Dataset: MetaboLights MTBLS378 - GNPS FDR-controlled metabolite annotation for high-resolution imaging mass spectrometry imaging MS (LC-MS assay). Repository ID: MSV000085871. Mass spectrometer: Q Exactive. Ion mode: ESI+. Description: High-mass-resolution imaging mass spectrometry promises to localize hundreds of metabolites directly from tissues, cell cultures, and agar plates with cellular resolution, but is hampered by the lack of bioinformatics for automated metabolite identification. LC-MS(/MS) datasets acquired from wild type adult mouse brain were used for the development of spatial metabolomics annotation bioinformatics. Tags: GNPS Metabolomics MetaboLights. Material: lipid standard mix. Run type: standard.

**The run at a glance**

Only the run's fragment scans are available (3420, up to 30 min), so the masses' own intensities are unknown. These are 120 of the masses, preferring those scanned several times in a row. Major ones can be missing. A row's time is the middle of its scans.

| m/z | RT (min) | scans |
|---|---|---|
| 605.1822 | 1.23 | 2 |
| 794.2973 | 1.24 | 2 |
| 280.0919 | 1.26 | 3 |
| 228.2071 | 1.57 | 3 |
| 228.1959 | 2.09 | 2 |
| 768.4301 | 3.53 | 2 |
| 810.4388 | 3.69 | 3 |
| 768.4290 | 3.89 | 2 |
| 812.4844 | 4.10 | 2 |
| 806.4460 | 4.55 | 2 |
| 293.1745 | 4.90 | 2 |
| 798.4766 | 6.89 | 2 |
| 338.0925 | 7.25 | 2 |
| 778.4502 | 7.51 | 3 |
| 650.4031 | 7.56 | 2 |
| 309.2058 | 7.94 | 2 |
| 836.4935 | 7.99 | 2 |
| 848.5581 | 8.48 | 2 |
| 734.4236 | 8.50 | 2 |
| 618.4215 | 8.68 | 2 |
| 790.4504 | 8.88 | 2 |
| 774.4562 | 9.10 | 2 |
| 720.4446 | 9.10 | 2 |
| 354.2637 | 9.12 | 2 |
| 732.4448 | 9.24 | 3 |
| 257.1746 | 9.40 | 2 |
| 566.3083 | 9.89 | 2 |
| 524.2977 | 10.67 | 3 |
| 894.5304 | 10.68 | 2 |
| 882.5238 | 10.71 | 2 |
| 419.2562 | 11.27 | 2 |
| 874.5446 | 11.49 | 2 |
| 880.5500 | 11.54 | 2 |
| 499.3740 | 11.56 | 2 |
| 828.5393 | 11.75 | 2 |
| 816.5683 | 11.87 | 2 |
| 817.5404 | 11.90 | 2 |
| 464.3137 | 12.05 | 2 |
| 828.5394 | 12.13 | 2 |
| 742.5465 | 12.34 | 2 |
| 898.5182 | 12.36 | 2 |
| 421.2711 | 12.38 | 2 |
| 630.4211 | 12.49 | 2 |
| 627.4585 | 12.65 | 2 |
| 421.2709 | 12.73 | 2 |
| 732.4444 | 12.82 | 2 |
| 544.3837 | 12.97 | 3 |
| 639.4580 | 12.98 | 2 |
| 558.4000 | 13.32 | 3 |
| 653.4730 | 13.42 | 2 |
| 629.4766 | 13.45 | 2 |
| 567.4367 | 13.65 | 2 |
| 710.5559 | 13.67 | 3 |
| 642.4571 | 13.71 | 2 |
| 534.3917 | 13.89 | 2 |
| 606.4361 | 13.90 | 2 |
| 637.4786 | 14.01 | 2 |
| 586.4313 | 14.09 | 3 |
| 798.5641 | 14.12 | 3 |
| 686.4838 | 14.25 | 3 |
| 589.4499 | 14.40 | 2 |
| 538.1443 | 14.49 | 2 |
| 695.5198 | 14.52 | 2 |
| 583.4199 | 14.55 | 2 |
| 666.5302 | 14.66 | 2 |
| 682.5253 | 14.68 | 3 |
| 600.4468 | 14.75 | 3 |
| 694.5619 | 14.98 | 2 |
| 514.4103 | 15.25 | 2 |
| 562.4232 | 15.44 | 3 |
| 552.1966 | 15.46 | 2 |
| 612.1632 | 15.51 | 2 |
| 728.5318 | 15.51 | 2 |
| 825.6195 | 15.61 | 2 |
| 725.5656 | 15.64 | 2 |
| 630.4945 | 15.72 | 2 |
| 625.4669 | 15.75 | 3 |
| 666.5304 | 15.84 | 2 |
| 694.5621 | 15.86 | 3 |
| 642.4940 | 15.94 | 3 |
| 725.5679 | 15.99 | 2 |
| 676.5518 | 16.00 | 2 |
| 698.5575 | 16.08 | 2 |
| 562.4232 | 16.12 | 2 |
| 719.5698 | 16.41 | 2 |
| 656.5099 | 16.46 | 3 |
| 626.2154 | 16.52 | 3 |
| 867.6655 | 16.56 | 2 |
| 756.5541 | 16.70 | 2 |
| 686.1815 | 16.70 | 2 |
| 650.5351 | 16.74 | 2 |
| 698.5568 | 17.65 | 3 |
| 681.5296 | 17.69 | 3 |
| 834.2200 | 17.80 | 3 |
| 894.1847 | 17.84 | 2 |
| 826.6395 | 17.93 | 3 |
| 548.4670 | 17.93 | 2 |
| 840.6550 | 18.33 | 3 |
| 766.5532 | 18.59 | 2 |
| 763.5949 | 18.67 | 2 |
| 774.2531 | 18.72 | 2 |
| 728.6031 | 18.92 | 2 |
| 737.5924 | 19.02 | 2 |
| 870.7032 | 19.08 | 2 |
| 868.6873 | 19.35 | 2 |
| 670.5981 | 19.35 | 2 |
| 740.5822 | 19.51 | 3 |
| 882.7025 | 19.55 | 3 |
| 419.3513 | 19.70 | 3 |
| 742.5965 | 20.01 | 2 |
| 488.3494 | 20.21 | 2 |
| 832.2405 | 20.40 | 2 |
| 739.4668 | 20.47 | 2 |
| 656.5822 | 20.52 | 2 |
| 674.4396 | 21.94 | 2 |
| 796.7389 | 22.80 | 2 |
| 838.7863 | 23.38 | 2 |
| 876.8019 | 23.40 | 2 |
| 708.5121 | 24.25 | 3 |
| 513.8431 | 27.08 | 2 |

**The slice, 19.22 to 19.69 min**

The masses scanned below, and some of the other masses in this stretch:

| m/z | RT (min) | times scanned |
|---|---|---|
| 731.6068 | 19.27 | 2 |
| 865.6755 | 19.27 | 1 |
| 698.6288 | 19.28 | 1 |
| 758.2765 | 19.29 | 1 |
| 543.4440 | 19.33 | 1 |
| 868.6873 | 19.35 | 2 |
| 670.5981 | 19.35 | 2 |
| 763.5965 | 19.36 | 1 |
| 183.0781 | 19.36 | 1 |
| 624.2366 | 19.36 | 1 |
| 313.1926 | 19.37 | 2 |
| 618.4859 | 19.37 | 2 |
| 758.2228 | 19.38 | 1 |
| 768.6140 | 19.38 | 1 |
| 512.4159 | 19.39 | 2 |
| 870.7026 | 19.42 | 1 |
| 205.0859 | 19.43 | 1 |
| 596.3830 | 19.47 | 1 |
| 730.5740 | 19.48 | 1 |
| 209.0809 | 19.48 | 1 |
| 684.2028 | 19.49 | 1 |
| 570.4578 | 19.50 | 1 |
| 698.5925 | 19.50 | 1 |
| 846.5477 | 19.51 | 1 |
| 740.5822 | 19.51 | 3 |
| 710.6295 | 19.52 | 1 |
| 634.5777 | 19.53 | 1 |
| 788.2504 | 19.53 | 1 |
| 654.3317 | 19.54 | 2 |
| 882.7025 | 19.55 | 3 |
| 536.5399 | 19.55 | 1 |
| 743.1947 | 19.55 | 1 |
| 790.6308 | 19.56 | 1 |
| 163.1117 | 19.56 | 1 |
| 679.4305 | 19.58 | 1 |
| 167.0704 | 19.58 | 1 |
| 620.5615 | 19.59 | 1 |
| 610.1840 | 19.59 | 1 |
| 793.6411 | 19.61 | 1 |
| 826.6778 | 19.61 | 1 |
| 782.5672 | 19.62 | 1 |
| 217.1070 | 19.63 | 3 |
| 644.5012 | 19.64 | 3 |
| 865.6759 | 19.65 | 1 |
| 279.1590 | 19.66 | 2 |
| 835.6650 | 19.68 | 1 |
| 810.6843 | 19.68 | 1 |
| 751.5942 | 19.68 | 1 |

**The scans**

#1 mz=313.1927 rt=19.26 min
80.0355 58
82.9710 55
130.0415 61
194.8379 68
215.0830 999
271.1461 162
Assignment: C17H30O3P+; most likely C17H29O3P as [M+H]+. No structure assigned. (p = 0.72). Class: Benzene and substituted derivatives.
Peak assignments: 215.0830 C10H16O3P+ | 271.1461 C14H24O3P+

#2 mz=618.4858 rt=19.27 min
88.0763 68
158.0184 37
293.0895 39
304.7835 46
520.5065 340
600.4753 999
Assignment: Tentative composition C34H69NO6P+. This scan alone may not settle the call. (p = 0.58).
Peak assignments: 88.0763 C4H10NO+ | 600.4753 C34H67NO5P+

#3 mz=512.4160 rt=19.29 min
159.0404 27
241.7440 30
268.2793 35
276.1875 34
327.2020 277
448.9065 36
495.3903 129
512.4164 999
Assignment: Tentative composition C26H58NO8+. This scan alone may not settle the call. (p = 0.71).
Ranked candidates for C26H54O8 [M+NH4]+: Dodecylheptaglycol, CCCCCCCCCCCCOCCOCCOCCOCCOCCOCCOCCO 0.25 | CCCCCCOCCOCCOCCOCCOCCOCCOCCOCCCCCC 0.05 | something else 0.70
Peak assignments: 327.2020 C14H31O8+ | 495.3903 C26H55O8+ | 512.4164 precursor

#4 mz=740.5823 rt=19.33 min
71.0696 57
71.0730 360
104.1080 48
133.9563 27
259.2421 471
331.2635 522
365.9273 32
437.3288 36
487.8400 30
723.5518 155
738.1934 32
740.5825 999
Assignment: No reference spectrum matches. Candidate ion formulas, none certain: C39H83NO9P+ 0.33. Neutral losses: NH3 to 723.5518.

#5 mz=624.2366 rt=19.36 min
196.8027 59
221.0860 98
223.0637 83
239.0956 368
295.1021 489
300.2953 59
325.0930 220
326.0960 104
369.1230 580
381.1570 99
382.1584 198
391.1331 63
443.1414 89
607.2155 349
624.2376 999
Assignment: Reads as siloxane background ion. This scan alone may not settle the call. (p = 0.92)

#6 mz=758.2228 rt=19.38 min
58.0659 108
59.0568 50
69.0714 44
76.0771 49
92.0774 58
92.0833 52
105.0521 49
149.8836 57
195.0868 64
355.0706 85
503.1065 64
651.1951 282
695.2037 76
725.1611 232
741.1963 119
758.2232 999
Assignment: Reads as siloxane background ion. This scan alone may not settle the call. (p = 0.92)

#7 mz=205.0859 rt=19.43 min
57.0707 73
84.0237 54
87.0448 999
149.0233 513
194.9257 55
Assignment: Likely Monobutyl phthalate, CCCCOC(=O)c1ccccc1C(=O)O (C12H14O4, [M+H-H2O]+). (p = 0.80).
Ranked candidates for C12H14O4 [M+H-H2O]+: Monobutyl phthalate, CCCCOC(=O)c1ccccc1C(=O)O 0.80 | something else 0.20
Peak assignments: 57.0707 C4H9+ (piece *CCCC) | 87.0448 C4H7O2+ | 149.0233 C8H5O3+ (piece *C(=O)c1ccccc1C(=O)O)

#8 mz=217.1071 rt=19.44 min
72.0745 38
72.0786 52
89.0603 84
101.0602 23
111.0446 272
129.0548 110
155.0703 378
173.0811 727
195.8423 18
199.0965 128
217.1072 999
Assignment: Tentative composition C10H17O5+. This scan alone may not settle the call. (p = 0.60).
Ranked candidates for C10H16O5 [M+H]+: Lactone G (AA-DEG), O=C1CCCCC(=O)OCCOCCO1 0.34 | something else 0.66
Peak assignments: 89.0603 C4H9O2+ | 111.0446 C6H7O2+ | 129.0548 C6H9O3+ | 155.0703 C8H11O3+ | 173.0811 C8H13O4+ | 199.0965 C10H15O4+ | 217.1072 precursor

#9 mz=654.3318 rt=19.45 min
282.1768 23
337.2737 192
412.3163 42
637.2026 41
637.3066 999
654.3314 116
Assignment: Tentative composition C33H54NO8P2+. This scan alone may not settle the call. (p = 0.61).
Ranked candidates for C33H50O8P2 [M+NH4]+: CC(C)(C)c1ccc(OP2(=O)OCC3(CO2)COP(=O)(Oc2ccc(C(C)(C)C)cc2C(C)(C)C)OC3)c(C(C)(C)C)c1 0.33 | something else 0.67
Peak assignments: 337.2737 C21H37O3+ | 637.3066 C33H51O8P2+ | 654.3314 precursor

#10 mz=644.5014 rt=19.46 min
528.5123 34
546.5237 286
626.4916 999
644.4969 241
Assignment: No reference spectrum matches. Candidate ion formulas, none certain: C36H71NO6P+ 0.74. The first would be C36H70NO6P as [M+H]+. Assuming C36H71NO6P+: peaks explained: 626.4916 C36H69NO5P+, 546.5237 C36H68NO2+. Neutral losses: H3PO4 to 546.5237.

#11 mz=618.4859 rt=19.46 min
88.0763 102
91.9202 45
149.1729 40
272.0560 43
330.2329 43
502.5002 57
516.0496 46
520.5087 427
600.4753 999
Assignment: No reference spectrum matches. Candidate ion formulas, none certain: C34H69NO6P+ 0.69. The first would be C34H68NO6P as [M+H]+. Assuming C34H69NO6P+: fragments: 600.4753 C34H67NO5P+, 520.5087 C34H66NO2+, 88.0763 C4H10NO+. Neutral losses: H2O to 600.4753, H3PO4 to 520.5087.

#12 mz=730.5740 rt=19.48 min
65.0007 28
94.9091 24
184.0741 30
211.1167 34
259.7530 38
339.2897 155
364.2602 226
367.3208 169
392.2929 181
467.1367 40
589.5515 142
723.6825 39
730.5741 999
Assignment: Tentative composition C41H81NO7P+. (p = 0.89). Class: Glycerophospholipids. This scan alone may not settle the call.
Peak assignments: 339.2897 C21H39O3+ | 364.2602 C18H39NO4P+ | 367.3208 C23H43O3+ | 392.2929 C20H43NO4P+ | 730.5741 precursor

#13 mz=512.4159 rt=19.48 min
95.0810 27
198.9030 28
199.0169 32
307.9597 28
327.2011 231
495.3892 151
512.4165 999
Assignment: Tentative composition C26H58NO8+. This scan alone may not settle the call. (p = 0.67).
Ranked candidates for C26H54O8 [M+NH4]+: Dodecylheptaglycol, CCCCCCCCCCCCOCCOCCOCCOCCOCCOCCOCCO 0.25 | CCCCCCOCCOCCOCCOCCOCCOCCOCCOCCCCCC 0.05 | something else 0.70
Peak assignments: 327.2011 C14H31O8+ | 495.3892 C26H55O8+ | 512.4165 precursor

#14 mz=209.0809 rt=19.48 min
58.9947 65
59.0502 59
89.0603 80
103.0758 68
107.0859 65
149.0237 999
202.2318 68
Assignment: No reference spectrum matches. Candidate ion formulas, none certain: C11H13O4+ 0.45. Low-mass fragments fit 107.0859 C8H11+, 103.0758 C5H11O2+, 89.0603 C4H9O2+.

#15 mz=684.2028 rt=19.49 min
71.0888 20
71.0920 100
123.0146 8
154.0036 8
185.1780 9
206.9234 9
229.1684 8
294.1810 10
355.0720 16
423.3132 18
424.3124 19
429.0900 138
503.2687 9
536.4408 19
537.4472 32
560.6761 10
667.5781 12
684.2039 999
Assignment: Reads as siloxane background ion. This scan alone may not settle the call. (p = 0.92)

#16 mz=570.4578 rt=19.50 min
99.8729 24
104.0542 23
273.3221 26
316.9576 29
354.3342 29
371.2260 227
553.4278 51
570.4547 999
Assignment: Tentative composition C33H64NO4S+. (p = 0.71).
Peak assignments: 371.2260 C20H35O4S+ | 553.4278 C33H61O4S+ | 570.4547 precursor

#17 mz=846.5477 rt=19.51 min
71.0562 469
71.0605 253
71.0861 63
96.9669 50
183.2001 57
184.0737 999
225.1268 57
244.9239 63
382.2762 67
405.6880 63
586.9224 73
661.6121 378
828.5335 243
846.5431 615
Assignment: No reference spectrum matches. No confident formula. Neutral losses: H2O to 828.5335. Low-mass fragments fit 71.0861 C5H11+, 71.0605 C3H7N2+.

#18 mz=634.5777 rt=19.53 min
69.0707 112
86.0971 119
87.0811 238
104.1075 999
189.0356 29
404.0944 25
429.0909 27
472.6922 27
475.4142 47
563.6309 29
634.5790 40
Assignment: A weak lead: Cer 38:0;O3, C38H77NO4, [M+Na]+. This ion alone may not settle the call. (p = 0.55).
Peak assignments: 69.0707 C5H9+ | 86.0971 C5H12N+ | 87.0811 C5H11O+ | 104.1075 C5H14NO+ | 475.4142 C29H56NaO3+ | 634.5790 precursor

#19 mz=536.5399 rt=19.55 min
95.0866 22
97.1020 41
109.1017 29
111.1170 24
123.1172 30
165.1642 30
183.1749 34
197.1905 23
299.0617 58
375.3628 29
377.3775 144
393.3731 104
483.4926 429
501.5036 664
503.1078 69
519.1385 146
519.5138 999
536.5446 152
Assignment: C35H70NO2+; most likely C35H66O2 as [M+NH4]+. No structure assigned. (p = 0.71).
Peak assignments: 97.1020 C7H13+ | 377.3775 C26H49O+ | 393.3731 C26H49O2+ | 483.4926 C35H63+ | 501.5036 C35H65O+ | 519.5138 C35H67O2+ | 536.5446 precursor

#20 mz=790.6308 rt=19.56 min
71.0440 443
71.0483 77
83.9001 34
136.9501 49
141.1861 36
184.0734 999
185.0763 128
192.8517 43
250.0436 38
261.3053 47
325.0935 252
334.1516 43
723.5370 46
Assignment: A weak lead: PC 36:1, C44H86NO8P, [M+H]+. What was isolated is the M+2 isotope of that ion. (p = 0.51)

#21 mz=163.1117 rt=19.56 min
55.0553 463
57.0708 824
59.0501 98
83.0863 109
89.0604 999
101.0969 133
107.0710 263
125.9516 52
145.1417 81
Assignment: Tentative composition C11H15O+. Possibly formed in the source.

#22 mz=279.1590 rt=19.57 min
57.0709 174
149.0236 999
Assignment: C16H23O4+; most likely C16H22O4 as [M+H]+. No structure assigned. This scan alone may not settle the call. (p = 0.74).
Peak assignments: 57.0709 C4H9+ | 149.0236 C8H5O3+

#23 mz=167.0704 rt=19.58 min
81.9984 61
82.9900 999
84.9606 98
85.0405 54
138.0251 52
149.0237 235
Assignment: Tentative composition C9H11O3+. Possibly formed in the source. Much of the strong signal is not assigned to this ion.

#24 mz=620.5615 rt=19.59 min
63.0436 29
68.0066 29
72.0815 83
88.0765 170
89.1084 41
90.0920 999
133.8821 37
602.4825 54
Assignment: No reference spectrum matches. Candidate ion formulas, none certain: C39H74NO4+ 0.24. Low-mass fragments fit 90.0920 C4H12NO+, 88.0765 C4H10NO+, 72.0815 C4H10N+.

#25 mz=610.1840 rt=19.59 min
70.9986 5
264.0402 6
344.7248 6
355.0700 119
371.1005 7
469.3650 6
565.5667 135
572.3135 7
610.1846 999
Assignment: Reads as siloxane background ion. This scan alone may not settle the call. (p = 0.90)

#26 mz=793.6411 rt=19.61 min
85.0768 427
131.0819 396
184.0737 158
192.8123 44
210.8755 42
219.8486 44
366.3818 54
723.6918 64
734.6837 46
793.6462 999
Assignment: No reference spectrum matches. No confident formula. Low-mass fragments fit 131.0819 C5H11N2O2+, 85.0768 C4H9N2+.

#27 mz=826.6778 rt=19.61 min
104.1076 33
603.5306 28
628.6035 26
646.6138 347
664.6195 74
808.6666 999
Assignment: C48H92NO9+; most likely C48H91NO9 as [M+H]+. No structure assigned. (p = 0.96).
Peak assignments: 646.6138 C42H80NO3+ | 808.6666 C48H90NO8+

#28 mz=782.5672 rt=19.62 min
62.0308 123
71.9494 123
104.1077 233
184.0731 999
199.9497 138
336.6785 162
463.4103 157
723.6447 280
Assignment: Tentative composition C42H82NNaO8P+. This scan alone may not settle the call. (p = 0.79).
Peak assignments: 104.1077 C5H14NO+

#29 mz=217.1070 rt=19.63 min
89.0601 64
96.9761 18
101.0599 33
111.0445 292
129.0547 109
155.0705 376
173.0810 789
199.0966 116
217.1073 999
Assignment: Tentative composition C10H17O5+. This scan alone may not settle the call. (p = 0.58).
Ranked candidates for C10H16O5 [M+H]+: Lactone G (AA-DEG), O=C1CCCCC(=O)OCCOCCO1 0.34 | something else 0.66
Peak assignments: 89.0601 C4H9O2+ | 101.0599 C5H9O2+ | 111.0445 C6H7O2+ | 129.0547 C6H9O3+ | 155.0705 C8H11O3+ | 173.0810 C8H13O4+ | 199.0966 C10H15O4+ | 217.1073 precursor

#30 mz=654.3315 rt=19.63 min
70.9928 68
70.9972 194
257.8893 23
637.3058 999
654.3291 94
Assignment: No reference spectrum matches. No confident formula.

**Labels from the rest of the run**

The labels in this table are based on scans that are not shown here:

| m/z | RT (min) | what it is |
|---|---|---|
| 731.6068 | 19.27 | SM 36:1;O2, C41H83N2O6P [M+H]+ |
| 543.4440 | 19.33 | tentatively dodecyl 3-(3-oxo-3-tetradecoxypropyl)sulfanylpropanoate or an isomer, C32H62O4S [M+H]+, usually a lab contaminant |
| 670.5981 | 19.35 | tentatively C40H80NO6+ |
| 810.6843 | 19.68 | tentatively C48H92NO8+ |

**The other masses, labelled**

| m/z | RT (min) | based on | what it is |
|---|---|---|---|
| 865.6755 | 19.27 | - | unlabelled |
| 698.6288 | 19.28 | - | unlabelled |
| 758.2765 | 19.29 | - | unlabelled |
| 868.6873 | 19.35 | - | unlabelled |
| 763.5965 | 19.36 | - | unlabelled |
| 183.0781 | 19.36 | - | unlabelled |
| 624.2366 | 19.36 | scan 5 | probably a siloxane background ion |
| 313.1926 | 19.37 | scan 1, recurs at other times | probably C17H29O3P [M+H]+ (perhaps background, or a peak's tail) |
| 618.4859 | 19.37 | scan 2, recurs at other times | tentatively C34H69NO6P+ (perhaps background, or a peak's tail) |
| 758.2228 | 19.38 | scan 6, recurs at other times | probably a siloxane background ion (perhaps background, or a peak's tail) |
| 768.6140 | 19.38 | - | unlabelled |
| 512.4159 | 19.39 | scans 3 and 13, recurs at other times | tentatively C26H58NO8+ (perhaps background, or a peak's tail) |
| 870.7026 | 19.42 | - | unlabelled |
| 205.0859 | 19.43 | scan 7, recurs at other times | likely Monobutyl phthalate, C12H14O4 [M+H-H2O]+, usually a lab contaminant (perhaps background, or a peak's tail) |
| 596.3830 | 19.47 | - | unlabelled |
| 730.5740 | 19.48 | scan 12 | tentatively C41H81NO7P+ |
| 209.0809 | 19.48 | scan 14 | unlabelled |
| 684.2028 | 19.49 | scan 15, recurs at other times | probably a siloxane background ion (perhaps background, or a peak's tail) |
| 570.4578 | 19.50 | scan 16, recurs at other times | tentatively C33H64NO4S+ (perhaps background, or a peak's tail) |
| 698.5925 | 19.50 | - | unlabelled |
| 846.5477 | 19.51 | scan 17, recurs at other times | unlabelled (perhaps background, or a peak's tail) |
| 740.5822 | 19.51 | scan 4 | unlabelled |
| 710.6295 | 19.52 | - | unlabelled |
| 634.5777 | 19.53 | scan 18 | tentatively Cer 38:0;O3, C38H77NO4 [M+Na]+ |
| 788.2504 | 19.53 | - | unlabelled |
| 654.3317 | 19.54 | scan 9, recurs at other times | tentatively C33H54NO8P2+ (perhaps background, or a peak's tail) |
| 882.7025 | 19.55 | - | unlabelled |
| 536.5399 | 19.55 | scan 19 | probably C35H66O2 [M+NH4]+ |
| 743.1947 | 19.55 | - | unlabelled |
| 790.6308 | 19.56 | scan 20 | perhaps an isotope peak of C44H87NO8P+ |
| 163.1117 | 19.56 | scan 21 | tentatively C11H15O+ |
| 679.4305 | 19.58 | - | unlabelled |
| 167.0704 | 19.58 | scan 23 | tentatively C9H11O3+ (the spectrum may be mixed) |
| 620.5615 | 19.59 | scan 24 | unlabelled |
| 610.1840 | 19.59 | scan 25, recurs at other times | probably a siloxane background ion (perhaps background, or a peak's tail) |
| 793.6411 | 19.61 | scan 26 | unlabelled |
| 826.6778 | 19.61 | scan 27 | probably C48H91NO9 [M+H]+ |
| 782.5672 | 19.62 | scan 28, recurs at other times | tentatively C42H82NNaO8P+ (perhaps background, or a peak's tail) |
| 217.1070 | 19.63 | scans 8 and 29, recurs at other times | tentatively C10H17O5+ (perhaps background, or a peak's tail) |
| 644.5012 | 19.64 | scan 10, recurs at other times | unlabelled (perhaps background, or a peak's tail) |
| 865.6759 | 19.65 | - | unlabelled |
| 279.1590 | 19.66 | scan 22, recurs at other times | probably C16H22O4 [M+H]+ (perhaps background, or a peak's tail) |
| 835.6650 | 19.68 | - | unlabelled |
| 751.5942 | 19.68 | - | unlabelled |